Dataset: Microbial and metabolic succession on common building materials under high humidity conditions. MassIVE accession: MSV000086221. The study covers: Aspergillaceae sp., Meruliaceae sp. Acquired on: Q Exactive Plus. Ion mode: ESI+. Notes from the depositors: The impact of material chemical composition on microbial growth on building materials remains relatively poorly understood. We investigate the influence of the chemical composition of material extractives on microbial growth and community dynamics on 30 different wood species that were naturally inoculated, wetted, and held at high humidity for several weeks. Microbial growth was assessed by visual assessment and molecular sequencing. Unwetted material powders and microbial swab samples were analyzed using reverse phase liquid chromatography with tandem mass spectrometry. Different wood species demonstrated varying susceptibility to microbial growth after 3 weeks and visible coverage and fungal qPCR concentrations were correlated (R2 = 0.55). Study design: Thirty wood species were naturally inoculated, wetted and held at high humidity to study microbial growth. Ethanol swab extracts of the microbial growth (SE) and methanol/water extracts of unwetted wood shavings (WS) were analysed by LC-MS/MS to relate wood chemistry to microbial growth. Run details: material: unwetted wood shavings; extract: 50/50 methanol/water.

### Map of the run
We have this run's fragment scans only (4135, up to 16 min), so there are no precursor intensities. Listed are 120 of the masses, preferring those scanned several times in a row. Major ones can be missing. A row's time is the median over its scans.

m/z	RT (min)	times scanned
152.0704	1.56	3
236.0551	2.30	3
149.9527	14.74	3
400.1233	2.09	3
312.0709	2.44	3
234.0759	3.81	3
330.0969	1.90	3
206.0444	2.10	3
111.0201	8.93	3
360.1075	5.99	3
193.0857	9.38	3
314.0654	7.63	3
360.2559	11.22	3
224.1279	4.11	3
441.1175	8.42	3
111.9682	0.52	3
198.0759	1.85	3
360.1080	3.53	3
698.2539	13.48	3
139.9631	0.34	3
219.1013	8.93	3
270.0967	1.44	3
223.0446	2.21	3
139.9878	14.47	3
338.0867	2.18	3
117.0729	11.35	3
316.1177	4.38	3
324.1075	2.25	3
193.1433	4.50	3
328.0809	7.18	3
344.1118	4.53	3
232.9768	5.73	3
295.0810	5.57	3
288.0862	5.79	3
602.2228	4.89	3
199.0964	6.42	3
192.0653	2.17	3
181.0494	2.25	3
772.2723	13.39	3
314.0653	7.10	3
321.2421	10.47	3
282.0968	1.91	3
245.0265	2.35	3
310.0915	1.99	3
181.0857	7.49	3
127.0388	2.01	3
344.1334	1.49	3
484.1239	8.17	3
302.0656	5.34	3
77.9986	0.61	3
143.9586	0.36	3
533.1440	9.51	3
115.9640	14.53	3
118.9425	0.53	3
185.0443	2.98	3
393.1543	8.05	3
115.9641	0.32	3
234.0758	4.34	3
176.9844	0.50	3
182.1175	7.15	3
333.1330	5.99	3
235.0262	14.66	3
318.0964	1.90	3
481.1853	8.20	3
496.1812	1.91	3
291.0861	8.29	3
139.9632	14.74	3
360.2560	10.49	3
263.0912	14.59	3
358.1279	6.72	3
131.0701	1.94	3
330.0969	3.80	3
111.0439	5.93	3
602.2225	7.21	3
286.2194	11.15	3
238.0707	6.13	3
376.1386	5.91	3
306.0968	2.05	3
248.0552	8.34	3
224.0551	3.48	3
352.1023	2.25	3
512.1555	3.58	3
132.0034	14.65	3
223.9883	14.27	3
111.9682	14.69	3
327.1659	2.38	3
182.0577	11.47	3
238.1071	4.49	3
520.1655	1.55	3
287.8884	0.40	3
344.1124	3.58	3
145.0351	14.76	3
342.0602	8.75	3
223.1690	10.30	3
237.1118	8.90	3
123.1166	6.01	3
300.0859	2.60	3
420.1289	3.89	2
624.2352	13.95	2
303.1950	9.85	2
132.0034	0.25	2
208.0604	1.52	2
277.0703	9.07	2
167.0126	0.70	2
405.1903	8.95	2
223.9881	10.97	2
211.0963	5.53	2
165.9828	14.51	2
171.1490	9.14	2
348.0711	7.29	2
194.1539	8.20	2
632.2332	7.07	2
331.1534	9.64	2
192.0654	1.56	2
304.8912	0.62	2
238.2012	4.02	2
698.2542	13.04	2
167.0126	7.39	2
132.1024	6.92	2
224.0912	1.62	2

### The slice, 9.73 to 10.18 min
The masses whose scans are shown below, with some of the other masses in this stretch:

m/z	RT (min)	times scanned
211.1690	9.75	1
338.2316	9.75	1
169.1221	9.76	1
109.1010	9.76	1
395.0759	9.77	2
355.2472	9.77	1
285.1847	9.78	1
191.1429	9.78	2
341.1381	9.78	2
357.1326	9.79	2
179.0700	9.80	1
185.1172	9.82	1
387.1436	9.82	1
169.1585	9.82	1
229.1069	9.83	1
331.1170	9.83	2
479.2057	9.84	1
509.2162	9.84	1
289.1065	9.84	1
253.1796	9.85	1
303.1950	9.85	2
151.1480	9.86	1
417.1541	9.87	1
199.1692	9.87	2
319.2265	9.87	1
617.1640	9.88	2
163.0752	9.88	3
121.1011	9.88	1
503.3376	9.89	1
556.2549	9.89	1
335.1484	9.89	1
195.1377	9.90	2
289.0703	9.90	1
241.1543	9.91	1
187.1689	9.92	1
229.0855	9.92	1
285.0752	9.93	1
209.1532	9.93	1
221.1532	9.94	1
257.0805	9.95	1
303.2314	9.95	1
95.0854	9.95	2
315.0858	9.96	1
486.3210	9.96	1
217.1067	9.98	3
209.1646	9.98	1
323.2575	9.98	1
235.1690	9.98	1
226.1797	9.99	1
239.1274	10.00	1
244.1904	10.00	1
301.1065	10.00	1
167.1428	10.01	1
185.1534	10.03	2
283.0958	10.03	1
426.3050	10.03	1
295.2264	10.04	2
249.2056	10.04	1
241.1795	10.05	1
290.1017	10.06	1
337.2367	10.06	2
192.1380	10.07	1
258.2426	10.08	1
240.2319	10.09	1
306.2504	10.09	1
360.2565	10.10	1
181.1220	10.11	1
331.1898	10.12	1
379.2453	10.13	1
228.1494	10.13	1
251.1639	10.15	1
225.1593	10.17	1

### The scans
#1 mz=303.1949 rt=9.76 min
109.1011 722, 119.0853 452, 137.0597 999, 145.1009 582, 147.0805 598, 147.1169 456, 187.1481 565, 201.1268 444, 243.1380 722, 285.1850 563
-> Composition C19H27O3+; not identified further. Confidence 1.00.
Peak formulas, by exact mass: 109.1011: C8H13+; 119.0853: C9H11+; 137.0597: C8H9O2+; 145.1009: C11H13+; 147.0805: C10H11O+; 147.1169: C11H15+; 187.1481: C14H19+; 201.1268: C14H17O+; 243.1380: C16H19O2+ (loss of C3H8O); 285.1850: C19H25O2+ (loss of H2O)

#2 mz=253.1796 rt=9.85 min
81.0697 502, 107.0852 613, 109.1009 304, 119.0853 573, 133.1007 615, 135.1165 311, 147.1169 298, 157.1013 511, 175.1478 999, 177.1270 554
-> Composition C15H25O3+; not identified further. Confidence 1.00.
Peak formulas, by exact mass: 81.0697: C6H9+; 107.0852: C8H11+; 109.1009: C8H13+; 119.0853: C9H11+; 133.1007: C10H13+; 135.1165: C10H15+; 147.1169: C11H15+; 157.1013: C12H13+; 175.1478: C13H19+ (loss of C2H6O3); 177.1270: C12H17O+ (loss of C3H8O2)

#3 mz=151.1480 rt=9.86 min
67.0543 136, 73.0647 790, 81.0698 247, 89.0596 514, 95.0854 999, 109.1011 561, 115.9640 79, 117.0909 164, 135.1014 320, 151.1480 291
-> Composition C11H19+; not identified further. Confidence 1.00.
Peak formulas, by exact mass: 67.0543: C5H7+ (loss of C6H12); 81.0698: C6H9+ (loss of C5H10); 95.0854: C7H11+ (loss of C4H8); 109.1011: C8H13+ (loss of C3H6); 151.1480: C11H19+ precursor

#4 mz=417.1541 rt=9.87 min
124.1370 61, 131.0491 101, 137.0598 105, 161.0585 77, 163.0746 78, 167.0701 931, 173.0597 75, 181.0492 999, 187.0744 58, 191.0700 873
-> Ion formula probably C22H25O8+. Confidence 0.84.
Peak formulas, by exact mass: 131.0491: C9H7O+; 137.0598: C8H9O2+; 163.0746: C10H11O2+; 167.0701: C9H11O3+; 173.0597: C11H9O2+; 181.0492: C9H9O4+; 187.0744: C12H11O2+; 191.0700: C11H11O3+

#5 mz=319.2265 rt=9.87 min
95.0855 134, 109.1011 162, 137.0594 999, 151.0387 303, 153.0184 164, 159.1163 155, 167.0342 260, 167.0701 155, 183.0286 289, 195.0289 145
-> Composition C20H31O3+; not identified further. Confidence 1.00.
Peak formulas, by exact mass: 95.0855: C7H11+; 109.1011: C8H13+; 137.0594: C8H9O2+; 151.0387: C8H7O3+; 159.1163: C12H15+; 167.0701: C9H11O3+

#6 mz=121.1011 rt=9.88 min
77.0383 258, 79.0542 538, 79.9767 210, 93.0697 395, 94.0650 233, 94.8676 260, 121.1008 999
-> Composition C9H13+; not identified further. Confidence 1.00.
Peak formulas, by exact mass: 77.0383: C6H5+ (loss of C3H8); 79.0542: C6H7+ (loss of C3H6); 93.0697: C7H9+ (loss of C2H4); 121.1008: C9H13+ precursor

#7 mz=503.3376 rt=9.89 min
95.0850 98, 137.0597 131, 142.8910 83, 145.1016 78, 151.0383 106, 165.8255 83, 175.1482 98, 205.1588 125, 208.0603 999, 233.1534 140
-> Low-mass fragments fit 145.1016 C11H13+, 95.0850 C7H11+.

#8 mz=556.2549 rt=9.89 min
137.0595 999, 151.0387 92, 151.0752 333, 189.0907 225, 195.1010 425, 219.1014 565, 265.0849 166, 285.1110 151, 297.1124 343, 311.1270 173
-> Tentatively COc1cc(C2Oc3c(OC)cc(C4Oc5c(OC)cc(CCCO)cc5C4CO)cc3C2CO)ccc1O or a related isomer (C30H34O9, [M+NH4]+). Confidence 0.50.
Peak formulas, by exact mass: 137.0595: C8H9O2+; 151.0387: C8H7O3+; 151.0752: C9H11O2+; 189.0907: C12H13O2+; 195.1010: C11H15O3+; 219.1014: C13H15O3+; 265.0849: C17H13O3+; 285.1110: C17H17O4+; 297.1124: C18H17O4+; 311.1270: C19H19O4+
Ranked candidates for C30H34O9 [M+NH4]+: 0.29 COc1cc(C2Oc3c(OC)cc(C4Oc5c(OC)cc(CCCO)cc5C4CO)cc3C2CO)ccc1O; 0.71 other

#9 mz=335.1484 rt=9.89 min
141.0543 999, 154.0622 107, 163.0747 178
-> Ion formula probably C18H23O6+. Confidence 0.73.
Peak formulas, by exact mass: 141.0543: C7H9O3+; 154.0622: C8H10O3+•; 163.0747: C10H11O2+

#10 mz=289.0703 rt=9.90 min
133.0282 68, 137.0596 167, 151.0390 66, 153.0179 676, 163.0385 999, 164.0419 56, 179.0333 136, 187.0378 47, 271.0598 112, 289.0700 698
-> Putatively Eriodictyol (C15H12O6, [M+H]+): Oc1cc(C2CC(=O)c3c(O)cc(O)cc3O2)ccc1O Alternative with the same formula: 3-(3,4-Dihydroxyphenyl)-1-(2,4,6-trihydroxyphenyl)prop-2-en-1-one (O=C(C=Cc1ccc(O)c(O)c1)c1c(O)cc(O)cc1O).
Peak formulas, by exact mass: 133.0282: C8H5O2+; 137.0596: C8H9O2+; 151.0390: C8H7O3+; 153.0179: C7H5O4+; 163.0385: C9H7O3+; 179.0333: C9H7O4+; 187.0378: C11H7O3+; 271.0598: C15H11O5+ (loss of H2O); 289.0700: C15H13O6+ precursor

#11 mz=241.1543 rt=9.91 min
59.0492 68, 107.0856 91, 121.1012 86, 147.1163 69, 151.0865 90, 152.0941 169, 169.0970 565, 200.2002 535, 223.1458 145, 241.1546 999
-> Ion formula probably C12H21N2O3+. Confidence 0.65.
Peak formulas, by exact mass: 59.0492: C3H7O+; 107.0856: C8H11+; 121.1012: C9H13+; 147.1163: C11H15+ (loss of CH6N2O3); 151.0865: C8H11N2O+ (loss of C4H10O2); 152.0941: C8H12N2O+•; 169.0970: C8H13N2O2+ (loss of C4H8O); 241.1546: C12H21N2O3+ precursor

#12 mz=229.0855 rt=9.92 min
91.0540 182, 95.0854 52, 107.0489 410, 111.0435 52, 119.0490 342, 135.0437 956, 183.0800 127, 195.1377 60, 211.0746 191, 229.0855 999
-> Composition C14H13O3+; not identified further. Confidence 1.00. Class: Stilbenes.
Peak formulas, by exact mass: 91.0540: C7H7+; 107.0489: C7H7O+; 111.0435: C6H7O2+; 119.0490: C8H7O+; 135.0437: C8H7O2+ (loss of C6H6O); 183.0800: C13H11O+ (loss of CH2O2); 211.0746: C14H11O2+ (loss of H2O); 229.0855: C14H13O3+ precursor

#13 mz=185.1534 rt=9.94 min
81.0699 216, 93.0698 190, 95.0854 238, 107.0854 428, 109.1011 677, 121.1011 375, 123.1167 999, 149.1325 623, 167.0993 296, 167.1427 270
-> Ion C11H21O2+, likely [M+H]+ of C11H20O2; structure open. Confidence 0.98.
Peak formulas, by exact mass: 81.0699: C6H9+; 93.0698: C7H9+; 95.0854: C7H11+ (loss of C4H10O2); 107.0854: C8H11+; 109.1011: C8H13+ (loss of C3H8O2); 121.1011: C9H13+; 123.1167: C9H15+ (loss of C2H6O2); 149.1325: C11H17+ (loss of 2 H2O); 167.1427: C11H19O+ (loss of H2O)

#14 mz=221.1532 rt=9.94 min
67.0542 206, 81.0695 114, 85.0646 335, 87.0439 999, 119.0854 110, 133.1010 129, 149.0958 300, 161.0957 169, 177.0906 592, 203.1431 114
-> Composition C14H21O2+; not identified further. Confidence 1.00.
Peak formulas, by exact mass: 67.0542: C5H7+; 81.0695: C6H9+; 85.0646: C5H9O+; 87.0439: C4H7O2+; 119.0854: C9H11+; 133.1010: C10H13+ (loss of C4H8O2); 149.0958: C10H13O+ (loss of C4H8O); 161.0957: C11H13O+ (loss of C3H8O); 177.0906: C11H13O2+ (loss of C3H8); 203.1431: C14H19O+ (loss of H2O)

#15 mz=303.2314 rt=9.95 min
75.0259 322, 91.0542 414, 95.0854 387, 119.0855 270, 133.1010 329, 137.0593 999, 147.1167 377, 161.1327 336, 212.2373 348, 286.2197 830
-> Composition C20H31O2+; not identified further. Confidence 1.00.
Peak formulas, by exact mass: 91.0542: C7H7+; 95.0854: C7H11+; 119.0855: C9H11+; 133.1010: C10H13+; 137.0593: C8H9O2+; 147.1167: C11H15+; 161.1327: C12H17+

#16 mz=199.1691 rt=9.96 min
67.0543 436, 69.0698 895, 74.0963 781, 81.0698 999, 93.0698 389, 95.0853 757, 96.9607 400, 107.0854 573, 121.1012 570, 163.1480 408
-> Ion C12H23O2+, likely [M+H]+ of C12H22O2; structure open. Confidence 0.93.
Peak formulas, by exact mass: 67.0543: C5H7+; 69.0698: C5H9+; 81.0698: C6H9+; 93.0698: C7H9+; 95.0853: C7H11+; 107.0854: C8H11+; 121.1012: C9H13+; 163.1480: C12H19+ (loss of 2 H2O)

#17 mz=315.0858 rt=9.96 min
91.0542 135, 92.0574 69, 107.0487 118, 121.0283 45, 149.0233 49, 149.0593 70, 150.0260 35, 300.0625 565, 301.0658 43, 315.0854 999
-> Ion C17H15O6+, likely [M+H]+ of C17H14O6; structure open. Confidence 0.94.
Peak formulas, by exact mass: 91.0542: C7H7+; 107.0487: C7H7O+; 121.0283: C7H5O2+; 149.0233: C8H5O3+; 149.0593: C9H9O2+; 300.0625: C16H12O6+•; 315.0854: C17H15O6+ precursor

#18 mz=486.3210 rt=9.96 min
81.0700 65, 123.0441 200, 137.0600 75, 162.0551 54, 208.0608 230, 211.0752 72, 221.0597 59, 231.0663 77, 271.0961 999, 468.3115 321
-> Ion formula probably C29H44NO5+. Confidence 0.80.
Peak formulas, by exact mass: 81.0700: C6H9+; 123.0441: C7H7O2+; 137.0600: C8H9O2+; 162.0551: C9H8NO2+; 208.0608: C10H10NO4+; 211.0752: C14H11O2+; 221.0597: C15H9O2+; 271.0961: C16H15O4+; 468.3115: C29H42NO4+ (loss of H2O)

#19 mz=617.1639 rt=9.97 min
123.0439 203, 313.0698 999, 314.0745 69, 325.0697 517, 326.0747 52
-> Composition C33H29O12+; not identified further. Confidence 0.95.
Peak formulas, by exact mass: 123.0439: C7H7O2+; 313.0698: C17H13O6+; 325.0697: C18H13O6+

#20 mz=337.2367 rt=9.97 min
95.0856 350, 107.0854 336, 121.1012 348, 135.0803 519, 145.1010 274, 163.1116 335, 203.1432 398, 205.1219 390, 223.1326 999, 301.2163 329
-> Ion C20H33O4+, likely [M+H]+ of C20H32O4; structure open. Confidence 0.78.
Peak formulas, by exact mass: 95.0856: C7H11+; 107.0854: C8H11+; 121.1012: C9H13+; 135.0803: C9H11O+; 145.1010: C11H13+; 163.1116: C11H15O+; 203.1432: C14H19O+; 205.1219: C13H17O2+; 223.1326: C13H19O3+; 301.2163: C20H29O2+ (loss of 2 H2O)
Ranked candidates for C20H32O4 [M+H]+: 0.06 CC(CCC1(C)C(C)C(=O)C=C2C1CCCC2(C)CO)CC(=O)O; 0.05 CC(CCC1C(C)(O)C(=O)C=C2C(C)(C)CCCC21C)CC(=O)O; 0.89 other

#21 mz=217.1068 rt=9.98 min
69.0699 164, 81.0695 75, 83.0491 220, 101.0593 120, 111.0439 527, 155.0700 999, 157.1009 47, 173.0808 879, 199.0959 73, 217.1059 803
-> Composition C10H17O5+; not identified further. Confidence 0.93.
Peak formulas, by exact mass: 69.0699: C5H9+; 81.0695: C6H9+; 83.0491: C5H7O+; 101.0593: C5H9O2+; 111.0439: C6H7O2+; 155.0700: C8H11O3+ (loss of C2H6O2); 173.0808: C8H13O4+ (loss of C2H4O); 199.0959: C10H15O4+ (loss of H2O); 217.1059: C10H17O5+ precursor

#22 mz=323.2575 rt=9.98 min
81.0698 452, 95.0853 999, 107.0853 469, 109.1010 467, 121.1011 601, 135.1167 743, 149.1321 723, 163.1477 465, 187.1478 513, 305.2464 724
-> Composition C20H35O3+; not identified further. Confidence 1.00.
Peak formulas, by exact mass: 81.0698: C6H9+; 95.0853: C7H11+; 107.0853: C8H11+; 109.1010: C8H13+; 121.1011: C9H13+; 135.1167: C10H15+; 149.1321: C11H17+; 163.1477: C12H19+; 305.2464: C20H33O2+ (loss of H2O)

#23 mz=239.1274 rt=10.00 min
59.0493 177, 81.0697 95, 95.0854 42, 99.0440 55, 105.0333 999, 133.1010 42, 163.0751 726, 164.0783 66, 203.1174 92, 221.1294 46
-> Ion C13H19O4+, likely [M+H]+ of C13H18O4; structure open. Confidence 0.93. Class: Benzene and substituted derivatives.
Peak formulas, by exact mass: 59.0493: C3H7O+; 81.0697: C6H9+; 95.0854: C7H11+; 99.0440: C5H7O2+; 105.0333: C7H5O+; 133.1010: C10H13+; 163.0751: C10H11O2+ (loss of C3H8O2)

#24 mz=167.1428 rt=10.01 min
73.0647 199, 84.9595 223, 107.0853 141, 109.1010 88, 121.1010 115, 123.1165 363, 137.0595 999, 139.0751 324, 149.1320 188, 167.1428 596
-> Comes out with scan 13, and together they fit one molecule, C11H20O2, as [M+H]+ there and [M+H-H2O]+ here. So this ion is probably C11H19O+.

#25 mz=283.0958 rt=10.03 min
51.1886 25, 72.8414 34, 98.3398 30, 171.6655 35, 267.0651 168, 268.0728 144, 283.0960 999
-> Composition C17H15O4+; not identified further. A better scan would help confirm this. Confidence 0.98.
Peak formulas, by exact mass: 267.0651: C16H11O4+ (loss of CH4); 268.0728: C16H12O4+•; 283.0960: C17H15O4+ precursor

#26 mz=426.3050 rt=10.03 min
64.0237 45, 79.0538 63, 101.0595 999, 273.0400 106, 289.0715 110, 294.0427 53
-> Low-mass fragments fit 101.0595 C5H9O2+, 79.0538 C6H7+. Candidate ion formulas, none certain: C20H44NO8+, score 0.22.

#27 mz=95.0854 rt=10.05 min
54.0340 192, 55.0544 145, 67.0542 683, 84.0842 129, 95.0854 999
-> Composition C7H11+; not identified further. Confidence 0.98.
Peak formulas, by exact mass: 55.0544: C4H7+ (loss of C3H4); 67.0542: C5H7+ (loss of C2H4); 95.0854: C7H11+ precursor

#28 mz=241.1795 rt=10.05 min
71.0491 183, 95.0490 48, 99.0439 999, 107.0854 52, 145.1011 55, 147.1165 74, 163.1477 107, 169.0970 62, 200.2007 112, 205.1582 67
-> Ion C14H25O3+, likely [M+H]+ of C14H24O3; structure open. Confidence 0.97.
Peak formulas, by exact mass: 71.0491: C4H7O+; 95.0490: C6H7O+; 99.0439: C5H7O2+; 107.0854: C8H11+; 145.1011: C11H13+; 147.1165: C11H15+; 163.1477: C12H19+ (loss of C2H6O3); 205.1582: C14H21O+ (loss of 2 H2O)

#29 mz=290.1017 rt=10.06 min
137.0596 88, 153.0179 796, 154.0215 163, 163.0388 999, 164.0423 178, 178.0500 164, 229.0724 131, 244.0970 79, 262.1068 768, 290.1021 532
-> Composition C15H16NO5+; not identified further. Confidence 0.93.
Peak formulas, by exact mass: 137.0596: C8H9O2+; 153.0179: C7H5O4+; 163.0388: C9H7O3+; 178.0500: C9H8NO3+; 229.0724: C13H11NO3+•; 244.0970: C14H14NO3+ (loss of CH2O2); 262.1068: C14H16NO4+ (loss of CO); 290.1021: C15H16NO5+ precursor

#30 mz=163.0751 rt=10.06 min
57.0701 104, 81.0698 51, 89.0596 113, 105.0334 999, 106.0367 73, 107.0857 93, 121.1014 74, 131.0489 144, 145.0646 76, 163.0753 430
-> Composition C10H11O2+; not identified further. Confidence 1.00.
Peak formulas, by exact mass: 81.0698: C6H9+ (loss of C4H2O2); 105.0334: C7H5O+ (loss of C3H6O); 107.0857: C8H11+ (loss of C2O2); 131.0489: C9H7O+ (loss of CH4O); 145.0646: C10H9O+ (loss of H2O); 163.0753: C10H11O2+ precursor

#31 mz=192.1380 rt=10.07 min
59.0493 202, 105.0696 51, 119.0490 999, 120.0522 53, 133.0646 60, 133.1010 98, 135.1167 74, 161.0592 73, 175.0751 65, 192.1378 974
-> Composition C12H18NO+; not identified further. Confidence 1.00.
Peak formulas, by exact mass: 59.0493: C3H7O+; 105.0696: C8H9+ (loss of C4H9NO); 119.0490: C8H7O+ (loss of C4H11N); 133.0646: C9H9O+ (loss of C3H9N); 133.1010: C10H13+ (loss of C2H5NO); 135.1167: C10H15+ (loss of C2H3NO); 192.1378: C12H18NO+ precursor

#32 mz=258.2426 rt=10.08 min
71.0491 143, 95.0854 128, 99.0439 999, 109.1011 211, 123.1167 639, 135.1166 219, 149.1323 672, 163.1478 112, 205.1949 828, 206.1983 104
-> [M+NH4]+ of C15H28O2; best candidate, uncertain: CC(C)(O)C1CCC2(C)CCCC(C)(O)C2C1. Confidence 0.64.
Peak formulas, by exact mass: 71.0491: C4H7O+; 95.0854: C7H11+; 99.0439: C5H7O2+; 109.1011: C8H13+; 123.1167: C9H15+; 135.1166: C10H15+; 163.1478: C12H19+; 205.1949: C15H25+ (loss of 2 H2O + NH3)
Ranked candidates for C15H28O2 [M+NH4]+: 0.64 CC(C)(O)C1CCC2(C)CCCC(C)(O)C2C1; 0.05 Auberganol, CC1C(O)CCC2(C)CCC(C(C)(C)O)CC12; 0.04 Cyclonerodiol, CC(C)=CCCC(C)(O)C1CCC(C)(O)C1C; 0.27 other

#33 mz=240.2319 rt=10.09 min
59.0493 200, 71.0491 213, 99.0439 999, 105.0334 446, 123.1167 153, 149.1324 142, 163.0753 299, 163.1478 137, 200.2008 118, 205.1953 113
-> Ion C15H30NO+, likely [M+NH4]+ of C15H26O; structure open. Much of the strong signal is not assigned to this ion.

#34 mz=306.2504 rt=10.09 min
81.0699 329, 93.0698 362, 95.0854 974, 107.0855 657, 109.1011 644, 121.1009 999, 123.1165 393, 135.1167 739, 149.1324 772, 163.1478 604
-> Low-mass fragments fit 123.1165 C9H15+, 109.1011 C8H13+, 95.0854 C7H11+, 93.0698 C7H9+, 81.0699 C6H9+.

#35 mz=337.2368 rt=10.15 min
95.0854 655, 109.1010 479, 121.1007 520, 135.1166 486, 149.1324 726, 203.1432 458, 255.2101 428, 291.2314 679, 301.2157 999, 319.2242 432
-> Composition C20H33O4+; not identified further. Confidence 1.00.
Peak formulas, by exact mass: 95.0854: C7H11+; 109.1010: C8H13+; 121.1007: C9H13+; 135.1166: C10H15+; 149.1324: C11H17+; 203.1432: C14H19O+; 255.2101: C19H27+; 291.2314: C19H31O2+ (loss of CH2O2); 301.2157: C20H29O2+ (loss of 2 H2O)

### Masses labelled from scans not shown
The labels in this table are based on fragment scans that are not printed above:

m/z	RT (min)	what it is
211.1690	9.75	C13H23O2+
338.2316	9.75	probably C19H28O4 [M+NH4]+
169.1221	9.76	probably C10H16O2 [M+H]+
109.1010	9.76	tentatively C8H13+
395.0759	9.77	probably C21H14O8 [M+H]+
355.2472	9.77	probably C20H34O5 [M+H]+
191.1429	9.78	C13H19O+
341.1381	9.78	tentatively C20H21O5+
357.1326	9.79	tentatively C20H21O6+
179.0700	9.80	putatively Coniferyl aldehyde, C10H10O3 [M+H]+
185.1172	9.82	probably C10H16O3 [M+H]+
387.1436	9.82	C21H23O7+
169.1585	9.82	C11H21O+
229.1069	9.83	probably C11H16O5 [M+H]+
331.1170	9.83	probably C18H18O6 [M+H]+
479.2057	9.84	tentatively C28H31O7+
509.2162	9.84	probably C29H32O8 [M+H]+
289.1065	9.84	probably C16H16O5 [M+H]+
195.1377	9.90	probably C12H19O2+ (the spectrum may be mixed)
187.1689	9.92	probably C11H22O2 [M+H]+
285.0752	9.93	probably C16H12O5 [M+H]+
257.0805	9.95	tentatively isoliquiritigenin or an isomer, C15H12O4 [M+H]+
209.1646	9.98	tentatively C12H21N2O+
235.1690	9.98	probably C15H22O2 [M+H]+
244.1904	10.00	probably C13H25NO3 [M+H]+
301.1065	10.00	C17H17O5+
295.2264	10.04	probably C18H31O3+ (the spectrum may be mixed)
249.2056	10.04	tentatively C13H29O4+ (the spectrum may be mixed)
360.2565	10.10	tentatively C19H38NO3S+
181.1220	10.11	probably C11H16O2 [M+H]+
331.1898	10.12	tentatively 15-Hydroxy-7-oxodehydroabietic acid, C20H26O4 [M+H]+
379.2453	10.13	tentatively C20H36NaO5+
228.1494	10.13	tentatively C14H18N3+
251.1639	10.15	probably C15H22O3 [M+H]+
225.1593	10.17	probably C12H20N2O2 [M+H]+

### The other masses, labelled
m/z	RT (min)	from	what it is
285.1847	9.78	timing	probably [M+H-2H2O]+ of the molecule that gives 338.2316 (C19H28O4)
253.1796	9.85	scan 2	C15H25O3+
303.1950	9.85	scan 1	C19H27O3+
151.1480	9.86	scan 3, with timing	probably [M+H-2H2O]+ of the molecule that gives 187.1689 (C11H22O2)
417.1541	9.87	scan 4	tentatively C22H25O8+
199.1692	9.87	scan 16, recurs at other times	probably C12H22O2 [M+H]+ (perhaps background, or a peak's tail)
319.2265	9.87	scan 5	C20H31O3+
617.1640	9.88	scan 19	C33H29O12+
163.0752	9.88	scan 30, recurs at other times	C10H11O2+ (perhaps background, or a peak's tail)
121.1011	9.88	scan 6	C9H13+
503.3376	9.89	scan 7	unassigned
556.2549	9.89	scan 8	tentatively COc1cc(C2Oc3c(OC)cc(C4Oc5c(OC)cc(CCCO)cc5C4CO)cc3C2CO)ccc1O or an isomer, C30H34O9 [M+NH4]+
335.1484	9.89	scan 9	tentatively C18H23O6+
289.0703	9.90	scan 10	putatively Eriodictyol or an isomer, C15H12O6 [M+H]+
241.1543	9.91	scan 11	tentatively C12H21N2O3+
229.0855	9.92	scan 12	C14H13O3+
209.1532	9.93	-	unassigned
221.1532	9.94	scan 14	C14H21O2+
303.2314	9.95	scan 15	C20H31O2+
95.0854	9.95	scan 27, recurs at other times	C7H11+ (perhaps background, or a peak's tail)
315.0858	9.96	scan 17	probably C17H14O6 [M+H]+
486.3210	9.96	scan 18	tentatively C29H44NO5+
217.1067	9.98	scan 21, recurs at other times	C10H17O5+ (perhaps background, or a peak's tail)
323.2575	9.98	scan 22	C20H35O3+
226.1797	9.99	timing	probably [M+H-H2O]+ of the molecule that gives 244.1904 (C13H25NO3)
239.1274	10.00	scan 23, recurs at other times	probably C13H18O4 [M+H]+ (perhaps background, or a peak's tail)
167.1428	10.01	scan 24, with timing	probably [M+H-H2O]+ of the molecule that gives 185.1534 (C11H20O2)
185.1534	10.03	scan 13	probably C11H20O2 [M+H]+
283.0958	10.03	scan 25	probably C17H15O4+
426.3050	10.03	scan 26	unassigned
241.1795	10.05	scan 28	probably C14H24O3 [M+H]+
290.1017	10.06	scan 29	C15H16NO5+
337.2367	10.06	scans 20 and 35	probably C20H32O4 [M+H]+
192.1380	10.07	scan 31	C12H18NO+
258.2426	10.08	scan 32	tentatively CC(C)(O)C1CCC2(C)CCCC(C)(O)C2C1, C15H28O2 [M+NH4]+
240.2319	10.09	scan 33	probably C15H26O [M+NH4]+ (the spectrum may be mixed)
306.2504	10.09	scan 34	unassigned

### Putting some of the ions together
- At 9.75 min, 2 masses probably come from one molecule, C19H28O4: 338.2316 [M+NH4]+ and 285.1847 [M+H-2H2O]+.
- At 9.92 min, 2 masses probably come from one molecule, C11H22O2: 187.1689 [M+H]+ and 151.1480 [M+H-2H2O]+.
- At 10.00 min, 2 masses probably come from one molecule, C13H25NO3: 244.1904 [M+H]+ and 226.1797 [M+H-H2O]+.
- At 10.03 min, 2 masses probably come from one molecule, C11H20O2: 185.1534 [M+H]+ and 167.1428 [M+H-H2O]+.